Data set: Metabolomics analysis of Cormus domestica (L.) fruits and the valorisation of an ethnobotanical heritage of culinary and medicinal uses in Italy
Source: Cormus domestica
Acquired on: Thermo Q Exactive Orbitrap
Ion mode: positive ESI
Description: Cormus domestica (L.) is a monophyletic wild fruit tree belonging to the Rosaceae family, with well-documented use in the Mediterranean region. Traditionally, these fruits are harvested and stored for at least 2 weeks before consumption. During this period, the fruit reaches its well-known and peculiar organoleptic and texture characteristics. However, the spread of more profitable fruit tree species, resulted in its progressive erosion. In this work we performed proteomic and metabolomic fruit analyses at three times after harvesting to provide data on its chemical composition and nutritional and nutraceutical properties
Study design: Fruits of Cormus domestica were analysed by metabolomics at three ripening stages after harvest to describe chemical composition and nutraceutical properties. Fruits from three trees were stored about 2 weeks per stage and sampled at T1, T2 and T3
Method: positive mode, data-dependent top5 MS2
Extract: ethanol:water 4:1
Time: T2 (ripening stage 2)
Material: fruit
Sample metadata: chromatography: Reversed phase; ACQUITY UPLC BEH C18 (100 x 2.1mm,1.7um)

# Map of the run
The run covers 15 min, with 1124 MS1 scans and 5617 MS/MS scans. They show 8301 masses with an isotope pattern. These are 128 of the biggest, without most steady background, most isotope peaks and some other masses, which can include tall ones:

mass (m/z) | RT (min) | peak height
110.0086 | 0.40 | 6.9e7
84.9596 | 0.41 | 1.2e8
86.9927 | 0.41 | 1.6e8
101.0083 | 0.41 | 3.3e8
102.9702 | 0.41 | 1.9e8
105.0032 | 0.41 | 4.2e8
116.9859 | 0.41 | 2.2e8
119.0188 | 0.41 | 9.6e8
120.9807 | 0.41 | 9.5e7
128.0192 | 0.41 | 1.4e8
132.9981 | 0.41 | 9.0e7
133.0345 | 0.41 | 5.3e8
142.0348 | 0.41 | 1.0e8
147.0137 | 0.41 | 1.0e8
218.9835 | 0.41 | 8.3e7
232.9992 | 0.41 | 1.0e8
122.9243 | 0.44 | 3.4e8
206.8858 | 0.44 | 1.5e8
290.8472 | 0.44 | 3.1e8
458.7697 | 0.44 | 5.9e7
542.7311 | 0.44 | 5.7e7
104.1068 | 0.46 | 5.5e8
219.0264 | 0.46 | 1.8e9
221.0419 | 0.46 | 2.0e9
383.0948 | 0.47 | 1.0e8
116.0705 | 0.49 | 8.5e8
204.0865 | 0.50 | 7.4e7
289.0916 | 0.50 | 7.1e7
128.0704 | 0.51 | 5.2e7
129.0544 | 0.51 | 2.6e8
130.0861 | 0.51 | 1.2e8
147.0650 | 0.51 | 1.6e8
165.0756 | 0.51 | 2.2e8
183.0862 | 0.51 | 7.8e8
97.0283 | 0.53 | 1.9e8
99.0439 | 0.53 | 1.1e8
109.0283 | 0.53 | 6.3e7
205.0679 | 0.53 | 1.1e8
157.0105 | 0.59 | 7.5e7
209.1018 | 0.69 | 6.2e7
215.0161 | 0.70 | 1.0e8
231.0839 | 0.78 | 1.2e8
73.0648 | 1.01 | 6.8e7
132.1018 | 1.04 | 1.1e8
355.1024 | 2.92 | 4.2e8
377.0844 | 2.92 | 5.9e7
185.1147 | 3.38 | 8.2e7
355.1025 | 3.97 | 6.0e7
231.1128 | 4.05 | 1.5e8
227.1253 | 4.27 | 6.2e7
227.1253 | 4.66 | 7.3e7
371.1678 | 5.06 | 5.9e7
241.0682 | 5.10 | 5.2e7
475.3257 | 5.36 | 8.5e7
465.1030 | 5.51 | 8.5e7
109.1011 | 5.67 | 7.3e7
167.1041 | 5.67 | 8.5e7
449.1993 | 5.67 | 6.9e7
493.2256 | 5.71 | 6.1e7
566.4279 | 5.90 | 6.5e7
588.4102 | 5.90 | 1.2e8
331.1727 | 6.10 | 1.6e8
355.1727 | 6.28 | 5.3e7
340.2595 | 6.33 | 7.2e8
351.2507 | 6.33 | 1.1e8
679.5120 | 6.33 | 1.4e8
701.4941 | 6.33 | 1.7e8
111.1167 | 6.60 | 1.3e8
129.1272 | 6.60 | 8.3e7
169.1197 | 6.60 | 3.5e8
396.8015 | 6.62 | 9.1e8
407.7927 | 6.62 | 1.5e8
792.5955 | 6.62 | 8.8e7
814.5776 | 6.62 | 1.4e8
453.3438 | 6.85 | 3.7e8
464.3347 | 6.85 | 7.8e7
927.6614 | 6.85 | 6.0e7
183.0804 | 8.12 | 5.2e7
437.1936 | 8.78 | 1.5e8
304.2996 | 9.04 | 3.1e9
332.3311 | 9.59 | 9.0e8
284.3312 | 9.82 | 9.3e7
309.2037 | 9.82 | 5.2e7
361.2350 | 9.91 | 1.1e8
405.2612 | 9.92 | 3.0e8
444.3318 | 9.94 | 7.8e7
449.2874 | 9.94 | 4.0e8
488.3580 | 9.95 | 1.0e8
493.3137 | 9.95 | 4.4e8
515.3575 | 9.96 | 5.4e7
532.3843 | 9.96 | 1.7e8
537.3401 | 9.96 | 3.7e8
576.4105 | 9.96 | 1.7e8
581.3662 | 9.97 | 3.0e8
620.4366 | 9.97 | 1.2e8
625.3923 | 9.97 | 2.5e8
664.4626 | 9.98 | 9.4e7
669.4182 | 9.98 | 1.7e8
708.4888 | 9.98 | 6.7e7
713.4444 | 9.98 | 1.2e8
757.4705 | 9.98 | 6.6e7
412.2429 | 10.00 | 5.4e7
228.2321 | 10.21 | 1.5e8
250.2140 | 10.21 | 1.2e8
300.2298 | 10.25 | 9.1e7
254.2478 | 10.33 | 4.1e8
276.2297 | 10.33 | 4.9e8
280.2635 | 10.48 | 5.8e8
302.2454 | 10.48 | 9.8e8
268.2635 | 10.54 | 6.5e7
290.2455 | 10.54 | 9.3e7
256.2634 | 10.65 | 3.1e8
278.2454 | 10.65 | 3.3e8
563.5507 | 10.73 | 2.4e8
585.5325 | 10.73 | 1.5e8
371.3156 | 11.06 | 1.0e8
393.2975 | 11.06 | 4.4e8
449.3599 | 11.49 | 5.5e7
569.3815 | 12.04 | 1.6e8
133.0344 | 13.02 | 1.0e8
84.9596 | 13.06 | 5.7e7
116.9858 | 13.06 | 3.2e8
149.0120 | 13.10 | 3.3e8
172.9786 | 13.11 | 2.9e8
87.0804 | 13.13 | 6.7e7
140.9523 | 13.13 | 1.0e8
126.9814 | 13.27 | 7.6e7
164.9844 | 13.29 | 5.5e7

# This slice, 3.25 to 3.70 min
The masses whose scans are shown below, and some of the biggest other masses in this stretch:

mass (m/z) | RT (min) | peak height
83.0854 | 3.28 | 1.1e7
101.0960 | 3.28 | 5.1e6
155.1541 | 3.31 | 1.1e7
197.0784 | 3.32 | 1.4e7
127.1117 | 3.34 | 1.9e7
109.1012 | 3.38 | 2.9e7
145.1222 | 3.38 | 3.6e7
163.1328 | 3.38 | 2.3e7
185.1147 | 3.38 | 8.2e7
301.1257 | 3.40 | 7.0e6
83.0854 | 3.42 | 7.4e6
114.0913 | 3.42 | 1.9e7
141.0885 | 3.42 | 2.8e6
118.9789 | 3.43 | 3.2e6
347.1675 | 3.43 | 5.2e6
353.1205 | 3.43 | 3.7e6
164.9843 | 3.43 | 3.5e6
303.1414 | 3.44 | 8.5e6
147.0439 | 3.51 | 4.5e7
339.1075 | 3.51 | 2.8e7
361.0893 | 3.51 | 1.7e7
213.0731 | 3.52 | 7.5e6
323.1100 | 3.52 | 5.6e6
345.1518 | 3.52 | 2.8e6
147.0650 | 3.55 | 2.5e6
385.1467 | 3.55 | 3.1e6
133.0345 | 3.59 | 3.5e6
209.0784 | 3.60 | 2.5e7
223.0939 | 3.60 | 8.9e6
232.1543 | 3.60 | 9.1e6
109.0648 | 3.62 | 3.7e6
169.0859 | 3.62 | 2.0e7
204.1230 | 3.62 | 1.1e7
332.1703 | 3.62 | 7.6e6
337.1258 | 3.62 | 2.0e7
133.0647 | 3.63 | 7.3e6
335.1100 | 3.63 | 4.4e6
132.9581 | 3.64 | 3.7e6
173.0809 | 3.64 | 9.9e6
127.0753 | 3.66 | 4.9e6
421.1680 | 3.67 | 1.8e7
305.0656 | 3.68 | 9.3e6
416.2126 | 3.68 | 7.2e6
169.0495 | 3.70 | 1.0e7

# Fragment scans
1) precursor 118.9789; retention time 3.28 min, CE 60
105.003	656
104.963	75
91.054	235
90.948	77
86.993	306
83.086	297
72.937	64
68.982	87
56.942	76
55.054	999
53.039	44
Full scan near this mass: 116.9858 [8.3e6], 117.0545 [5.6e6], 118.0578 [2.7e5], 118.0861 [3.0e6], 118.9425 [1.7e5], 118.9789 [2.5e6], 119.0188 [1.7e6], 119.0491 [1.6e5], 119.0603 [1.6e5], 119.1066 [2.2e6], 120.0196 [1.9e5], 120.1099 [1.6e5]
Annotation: Not annotated. The spectrum may be mixed.

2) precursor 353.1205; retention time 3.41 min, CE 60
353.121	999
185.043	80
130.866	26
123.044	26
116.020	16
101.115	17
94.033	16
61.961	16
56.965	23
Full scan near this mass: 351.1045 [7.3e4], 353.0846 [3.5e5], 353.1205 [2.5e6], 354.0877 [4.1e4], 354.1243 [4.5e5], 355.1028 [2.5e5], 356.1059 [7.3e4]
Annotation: Tentative composition C15H22NaO8+. A better scan would help confirm this.

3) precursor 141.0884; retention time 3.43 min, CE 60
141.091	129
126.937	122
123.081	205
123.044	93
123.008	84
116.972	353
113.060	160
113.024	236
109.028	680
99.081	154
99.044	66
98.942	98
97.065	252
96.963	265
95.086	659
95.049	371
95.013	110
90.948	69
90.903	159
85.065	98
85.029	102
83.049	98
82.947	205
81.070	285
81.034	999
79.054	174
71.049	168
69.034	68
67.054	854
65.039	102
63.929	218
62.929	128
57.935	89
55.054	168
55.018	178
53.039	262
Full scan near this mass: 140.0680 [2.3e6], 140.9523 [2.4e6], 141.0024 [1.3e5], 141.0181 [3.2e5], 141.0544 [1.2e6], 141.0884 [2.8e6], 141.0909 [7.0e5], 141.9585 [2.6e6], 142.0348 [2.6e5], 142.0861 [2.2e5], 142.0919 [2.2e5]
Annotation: Tentative composition C8H13O2+. The spectrum may be mixed.
Assigned peaks: 141.091: precursor | 123.081: C8H11O+ | 113.060: C6H9O2+ | 99.081: C6H11O+ | 99.044: C5H7O2+ | 97.065: C6H9O+ | 95.086: C7H11+ | 95.049: C6H7O+ | 85.065: C5H9O+ | 85.029: C4H5O2+ | 83.049: C5H7O+ | 81.070: C6H9+ | 81.034: C5H5O+ | 79.054: C6H7+ | 71.049: C4H7O+ | 69.034: C4H5O+ | 67.054: C5H7+ | 65.039: C5H5+ | 55.054: C4H7+ | 55.018: C3H3O+ | 53.039: C4H5+

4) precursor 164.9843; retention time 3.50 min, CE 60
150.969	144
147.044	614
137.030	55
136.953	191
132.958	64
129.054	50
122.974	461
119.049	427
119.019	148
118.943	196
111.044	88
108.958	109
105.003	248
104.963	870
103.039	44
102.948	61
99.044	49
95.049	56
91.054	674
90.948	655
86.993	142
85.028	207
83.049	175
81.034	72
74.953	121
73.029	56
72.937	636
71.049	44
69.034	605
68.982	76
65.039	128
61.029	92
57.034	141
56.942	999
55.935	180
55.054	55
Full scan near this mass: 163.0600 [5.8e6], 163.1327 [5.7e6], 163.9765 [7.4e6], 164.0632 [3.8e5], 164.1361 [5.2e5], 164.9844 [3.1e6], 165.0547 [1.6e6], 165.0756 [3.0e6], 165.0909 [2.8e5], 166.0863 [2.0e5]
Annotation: Losses from the precursor: C2H2O to 122.974, C2H4O2 to 104.963. Small ions: 85.028 C4H5O2+, 73.029 C3H5O2+, 69.034 C4H5O+, 61.029 C2H5O2+, 57.034 C3H5O+. The spectrum may be mixed.

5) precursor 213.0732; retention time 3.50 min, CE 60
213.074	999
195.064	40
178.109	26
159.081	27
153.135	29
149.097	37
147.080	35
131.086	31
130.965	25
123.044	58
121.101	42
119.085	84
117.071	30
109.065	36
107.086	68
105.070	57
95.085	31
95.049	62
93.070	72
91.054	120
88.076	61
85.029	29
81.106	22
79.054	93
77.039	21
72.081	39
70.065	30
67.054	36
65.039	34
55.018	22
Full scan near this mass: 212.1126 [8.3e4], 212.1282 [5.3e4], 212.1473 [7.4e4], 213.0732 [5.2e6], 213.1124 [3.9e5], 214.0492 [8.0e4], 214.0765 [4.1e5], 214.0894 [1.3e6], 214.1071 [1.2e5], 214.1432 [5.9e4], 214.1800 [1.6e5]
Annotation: Losses from the precursor: H2O to 195.064. Small ions: 85.029 C4H5O2+, 77.039 C6H5+, 70.065 C4H8N+, 67.054 C5H7+, 55.018 C3H3O+.

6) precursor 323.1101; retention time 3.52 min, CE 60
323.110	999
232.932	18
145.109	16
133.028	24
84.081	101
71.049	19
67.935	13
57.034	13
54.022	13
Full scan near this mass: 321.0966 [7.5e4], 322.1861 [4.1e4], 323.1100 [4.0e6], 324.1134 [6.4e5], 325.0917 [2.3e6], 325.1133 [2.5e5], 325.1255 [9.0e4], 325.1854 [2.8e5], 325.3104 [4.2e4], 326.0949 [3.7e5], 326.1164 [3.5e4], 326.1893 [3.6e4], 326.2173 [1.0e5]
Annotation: Small ions: 84.081 C5H10N+, 71.049 C4H7O+, 57.034 C3H5O+.

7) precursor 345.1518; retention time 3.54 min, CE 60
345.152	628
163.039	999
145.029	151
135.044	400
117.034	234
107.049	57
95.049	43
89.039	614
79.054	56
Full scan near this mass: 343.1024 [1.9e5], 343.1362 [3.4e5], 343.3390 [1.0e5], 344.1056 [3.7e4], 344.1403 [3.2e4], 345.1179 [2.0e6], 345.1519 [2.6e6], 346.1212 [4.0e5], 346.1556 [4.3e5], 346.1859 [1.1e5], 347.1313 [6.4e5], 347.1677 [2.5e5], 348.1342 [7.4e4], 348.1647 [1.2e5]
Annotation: Tentative formulas, best first: C14H26NaO8+, score 0.32. Small ions: 107.049 C7H7O+, 89.039 C7H5+, 79.054 C6H7+.

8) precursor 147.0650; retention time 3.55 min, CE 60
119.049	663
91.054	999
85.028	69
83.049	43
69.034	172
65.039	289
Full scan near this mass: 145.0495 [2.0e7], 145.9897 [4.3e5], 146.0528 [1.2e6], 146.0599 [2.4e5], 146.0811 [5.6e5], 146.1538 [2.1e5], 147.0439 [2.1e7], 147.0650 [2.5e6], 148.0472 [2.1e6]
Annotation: The ion is C6H11O4+. Some main peaks are unassigned, so the spectrum may be mixed. The spectrum may be mixed.

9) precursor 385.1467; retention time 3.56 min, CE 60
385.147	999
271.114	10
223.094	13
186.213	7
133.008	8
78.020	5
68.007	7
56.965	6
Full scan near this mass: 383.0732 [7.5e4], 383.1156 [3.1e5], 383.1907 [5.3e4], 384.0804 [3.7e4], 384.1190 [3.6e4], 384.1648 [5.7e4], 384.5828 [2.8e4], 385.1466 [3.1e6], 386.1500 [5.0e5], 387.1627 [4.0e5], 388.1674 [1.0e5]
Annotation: Tentative composition C16H26NaO9+. A better scan would help confirm this.

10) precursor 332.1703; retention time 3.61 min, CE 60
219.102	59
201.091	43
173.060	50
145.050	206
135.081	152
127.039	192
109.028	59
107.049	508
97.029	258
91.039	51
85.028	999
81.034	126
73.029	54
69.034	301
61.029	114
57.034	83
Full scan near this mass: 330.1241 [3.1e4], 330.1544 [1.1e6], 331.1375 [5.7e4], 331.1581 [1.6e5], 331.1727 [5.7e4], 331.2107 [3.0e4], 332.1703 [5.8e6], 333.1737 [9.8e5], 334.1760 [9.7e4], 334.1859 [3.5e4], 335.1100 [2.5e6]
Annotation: [M+NH4]+ of C15H22O7; a weak lead is OCCCc1ccc(OC2OC(CO)C(O)C(O)C2O)cc1 or something close to it.
Assigned peaks: 219.102: C13H15O3+ | 201.091: C13H13O2+ | 173.060: C11H9O2+ | 145.050: C6H9O4+ | 135.081: C9H11O+ | 127.039: C6H7O3+ | 109.028: C6H5O2+ | 107.049: C7H7O+ | 97.029: C5H5O2+ | 91.039: C3H7O3+ | 85.028: C4H5O2+ | 81.034: C5H5O+ | 73.029: C3H5O2+ | 69.034: C4H5O+ | 61.029: C2H5O2+ | 57.034: C3H5O+
Candidates for C15H22O7 [M+NH4]+, with the chance of each: OCCCc1ccc(OC2OC(CO)C(O)C(O)C2O)cc1: 0.24 | OCC1OC(OCCCc2ccc(O)cc2)C(O)C(O)C1O: 0.04 | something else: 0.72

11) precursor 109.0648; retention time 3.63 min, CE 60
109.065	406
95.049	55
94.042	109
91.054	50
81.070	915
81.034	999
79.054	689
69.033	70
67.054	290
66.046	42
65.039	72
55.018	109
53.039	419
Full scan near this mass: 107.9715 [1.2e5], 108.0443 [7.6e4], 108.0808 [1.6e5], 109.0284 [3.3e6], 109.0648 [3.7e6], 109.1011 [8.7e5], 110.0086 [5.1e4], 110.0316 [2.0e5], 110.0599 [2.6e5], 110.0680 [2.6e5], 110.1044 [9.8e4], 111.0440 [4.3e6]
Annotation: C7H9O+; most likely C7H8O as [M+H]+. No structure assigned. The spectrum may be mixed.
Assigned peaks: 109.065: precursor | 95.049: C6H7O+ | 94.042: C6H6O+• | 91.054: C7H7+ | 81.070: C6H9+ | 81.034: C5H5O+ | 79.054: C6H7+ | 69.033: C4H5O+ | 67.054: C5H7+ | 65.039: C5H5+ | 55.018: C3H3O+ | 53.039: C4H5+

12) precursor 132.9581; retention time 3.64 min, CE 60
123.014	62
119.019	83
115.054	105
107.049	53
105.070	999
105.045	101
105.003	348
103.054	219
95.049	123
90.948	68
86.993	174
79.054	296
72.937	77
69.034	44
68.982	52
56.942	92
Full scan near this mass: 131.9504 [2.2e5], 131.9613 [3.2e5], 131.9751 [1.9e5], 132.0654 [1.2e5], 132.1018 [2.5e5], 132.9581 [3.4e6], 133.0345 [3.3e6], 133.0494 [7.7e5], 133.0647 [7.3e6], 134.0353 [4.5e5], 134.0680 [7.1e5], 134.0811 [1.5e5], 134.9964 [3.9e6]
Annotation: Probably not a sample metabolite as such: iron adduct ion, FeC2H5O3+. A better scan would help confirm this. The spectrum may be mixed.

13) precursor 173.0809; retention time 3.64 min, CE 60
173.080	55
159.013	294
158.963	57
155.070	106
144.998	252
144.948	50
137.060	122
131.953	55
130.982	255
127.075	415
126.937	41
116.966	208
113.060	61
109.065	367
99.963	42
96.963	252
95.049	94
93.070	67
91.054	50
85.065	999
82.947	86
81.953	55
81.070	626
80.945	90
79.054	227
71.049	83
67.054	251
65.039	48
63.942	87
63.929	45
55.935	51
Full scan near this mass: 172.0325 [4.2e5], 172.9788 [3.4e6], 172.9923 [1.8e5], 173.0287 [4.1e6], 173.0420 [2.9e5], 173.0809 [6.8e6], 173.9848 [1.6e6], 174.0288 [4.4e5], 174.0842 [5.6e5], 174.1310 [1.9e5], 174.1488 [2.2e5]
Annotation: C8H13O4+; most likely C8H12O4 as [M+H]+. No structure assigned. The spectrum may be mixed.
Assigned peaks: 173.080: precursor | 155.070: C8H11O3+ | 137.060: C8H9O2+ | 127.075: C7H11O2+ | 113.060: C6H9O2+ | 109.065: C7H9O+ | 95.049: C6H7O+ | 93.070: C7H9+ | 91.054: C7H7+ | 85.065: C5H9O+ | 81.070: C6H9+ | 79.054: C6H7+ | 71.049: C4H7O+ | 67.054: C5H7+ | 65.039: C5H5+

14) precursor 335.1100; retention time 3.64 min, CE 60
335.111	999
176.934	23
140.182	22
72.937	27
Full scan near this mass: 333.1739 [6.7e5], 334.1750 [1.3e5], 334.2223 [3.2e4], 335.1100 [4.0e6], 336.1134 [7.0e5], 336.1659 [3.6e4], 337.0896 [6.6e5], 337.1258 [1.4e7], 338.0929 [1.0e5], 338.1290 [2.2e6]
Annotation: Tentative composition C15H20NaO7+. This ion alone may not settle the call.

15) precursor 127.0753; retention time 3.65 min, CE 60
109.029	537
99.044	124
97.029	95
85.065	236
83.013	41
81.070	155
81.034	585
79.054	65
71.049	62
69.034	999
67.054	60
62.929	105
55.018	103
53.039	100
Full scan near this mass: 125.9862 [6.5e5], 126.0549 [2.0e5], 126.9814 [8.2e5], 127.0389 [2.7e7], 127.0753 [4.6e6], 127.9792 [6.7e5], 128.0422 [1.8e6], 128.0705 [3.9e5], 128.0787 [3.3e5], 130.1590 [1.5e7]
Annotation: C7H11O2+; most likely C7H10O2 as [M+H]+. No structure assigned. The spectrum may be mixed.
Assigned peaks: 99.044: C5H7O2+ | 97.029: C5H5O2+ | 85.065: C5H9O+ | 83.013: C4H3O2+ | 81.070: C6H9+ | 81.034: C5H5O+ | 79.054: C6H7+ | 71.049: C4H7O+ | 69.034: C4H5O+ | 67.054: C5H7+ | 55.018: C3H3O+ | 53.039: C4H5+
Candidates for C7H10O2 [M+H]+, with the chance of each: 2-(Ethoxymethyl)furan, CCOCc1ccco1: 0.14 | 6-oxohept-3-enal, CC(=O)CC=CCC=O: 0.14 | 4-hydroxyhepta-3,5-dien-2-one, CC=CC(O)=CC(C)=O: 0.12 | something else: 0.60

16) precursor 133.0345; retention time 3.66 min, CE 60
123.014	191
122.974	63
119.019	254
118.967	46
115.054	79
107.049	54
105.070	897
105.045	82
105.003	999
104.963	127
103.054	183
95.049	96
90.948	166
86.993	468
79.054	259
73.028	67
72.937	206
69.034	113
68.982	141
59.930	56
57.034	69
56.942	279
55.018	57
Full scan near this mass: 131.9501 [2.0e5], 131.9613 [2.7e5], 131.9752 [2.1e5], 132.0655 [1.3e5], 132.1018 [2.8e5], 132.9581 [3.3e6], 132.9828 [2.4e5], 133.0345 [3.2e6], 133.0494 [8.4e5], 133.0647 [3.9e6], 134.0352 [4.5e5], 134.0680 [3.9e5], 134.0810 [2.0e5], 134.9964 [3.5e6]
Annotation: Probably not a sample metabolite as such: magnesium adduct ion, MgC3H9O4+. The spectrum may be mixed.

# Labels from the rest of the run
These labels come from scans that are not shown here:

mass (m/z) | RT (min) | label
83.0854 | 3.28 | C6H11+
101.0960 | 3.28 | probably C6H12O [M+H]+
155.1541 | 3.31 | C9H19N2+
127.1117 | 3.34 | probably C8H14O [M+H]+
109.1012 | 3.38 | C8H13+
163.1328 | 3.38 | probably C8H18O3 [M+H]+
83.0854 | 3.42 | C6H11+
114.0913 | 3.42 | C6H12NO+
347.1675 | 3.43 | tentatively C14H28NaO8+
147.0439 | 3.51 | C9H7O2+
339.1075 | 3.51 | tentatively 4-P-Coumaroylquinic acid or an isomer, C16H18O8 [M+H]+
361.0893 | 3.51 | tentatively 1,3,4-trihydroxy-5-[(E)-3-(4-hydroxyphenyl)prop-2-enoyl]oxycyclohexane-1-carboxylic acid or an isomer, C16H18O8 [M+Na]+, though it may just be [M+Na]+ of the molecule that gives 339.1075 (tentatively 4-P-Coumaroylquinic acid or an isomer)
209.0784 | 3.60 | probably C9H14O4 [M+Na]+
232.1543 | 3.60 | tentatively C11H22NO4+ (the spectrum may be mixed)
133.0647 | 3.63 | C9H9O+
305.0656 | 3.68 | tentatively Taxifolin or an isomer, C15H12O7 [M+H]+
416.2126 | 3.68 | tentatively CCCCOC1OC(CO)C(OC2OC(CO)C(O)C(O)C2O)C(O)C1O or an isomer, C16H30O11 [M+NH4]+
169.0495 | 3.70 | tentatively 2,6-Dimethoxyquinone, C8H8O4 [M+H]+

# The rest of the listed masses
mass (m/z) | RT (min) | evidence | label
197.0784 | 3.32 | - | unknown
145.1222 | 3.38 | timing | probably [M+H-H2O]+ of the molecule that gives 163.1328 (C8H18O3)
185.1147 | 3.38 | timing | probably [M+Na]+ of the molecule that gives 163.1328 (C8H18O3)
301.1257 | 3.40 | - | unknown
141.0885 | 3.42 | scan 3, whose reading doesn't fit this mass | unknown
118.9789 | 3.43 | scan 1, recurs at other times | unknown (perhaps background, or a peak's tail)
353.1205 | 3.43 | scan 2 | tentatively C15H22NaO8+
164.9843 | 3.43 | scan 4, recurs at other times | unknown (perhaps background, or a peak's tail)
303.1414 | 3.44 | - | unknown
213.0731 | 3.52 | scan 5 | unknown
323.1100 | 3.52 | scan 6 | unknown
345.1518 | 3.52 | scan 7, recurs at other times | unknown (perhaps background, or a peak's tail)
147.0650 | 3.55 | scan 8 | probably C6H11O4+ (the spectrum may be mixed)
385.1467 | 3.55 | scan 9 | tentatively C16H26NaO9+
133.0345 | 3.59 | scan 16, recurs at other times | probably a magnesium adduct ion (perhaps background, or a peak's tail)
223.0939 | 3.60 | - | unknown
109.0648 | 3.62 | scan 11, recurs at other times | probably C7H8O [M+H]+ (the spectrum may be mixed) (perhaps background, or a peak's tail)
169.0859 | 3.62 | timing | probably [M+H-H2O]+ of the molecule that gives 209.0784 (C9H14O4)
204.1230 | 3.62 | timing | probably [M+NH4]+ of the molecule that gives 209.0784 (C9H14O4)
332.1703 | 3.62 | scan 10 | tentatively OCCCc1ccc(OC2OC(CO)C(O)C(O)C2O)cc1 or an isomer, C15H22O7 [M+NH4]+
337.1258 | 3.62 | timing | probably [M+Na]+ of the molecule that gives 332.1703 (tentatively OCCCc1ccc(OC2OC(CO)C(O)C(O)C2O)cc1 or an isomer)
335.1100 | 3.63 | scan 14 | tentatively C15H20NaO7+
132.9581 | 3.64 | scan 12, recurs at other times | probably an iron adduct ion (perhaps background, or a peak's tail)
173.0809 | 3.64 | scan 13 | probably C8H12O4 [M+H]+ (the spectrum may be mixed)
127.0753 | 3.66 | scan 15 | probably C7H10O2 [M+H]+ (the spectrum may be mixed)
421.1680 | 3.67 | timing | probably [M+Na]+ of the molecule that gives 416.2126 (tentatively CCCCOC1OC(CO)C(OC2OC(CO)C(O)C(O)C2O)C(O)C1O or an isomer)

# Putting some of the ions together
- At 3.38 min, 3 masses probably come from one molecule, C8H18O3: 163.1328 [M+H]+, 185.1147 [M+Na]+ and 145.1222 [M+H-H2O]+.
- At 3.60 min, 3 masses probably come from one molecule, C9H14O4: 209.0784 [M+Na]+, 204.1230 [M+NH4]+ and 169.0859 [M+H-H2O]+.
- At 3.62 min, 2 masses probably come from one molecule, tentatively OCCCc1ccc(OC2OC(CO)C(O)C(O)C2O)cc1 or an isomer (C15H22O7): 332.1703 [M+NH4]+ and 337.1258 [M+Na]+.
- At 3.68 min, 2 masses probably come from one molecule, tentatively CCCCOC1OC(CO)C(OC2OC(CO)C(O)C(O)C2O)C(O)C1O or an isomer (C16H30O11): 416.2126 [M+NH4]+ and 421.1680 [M+Na]+.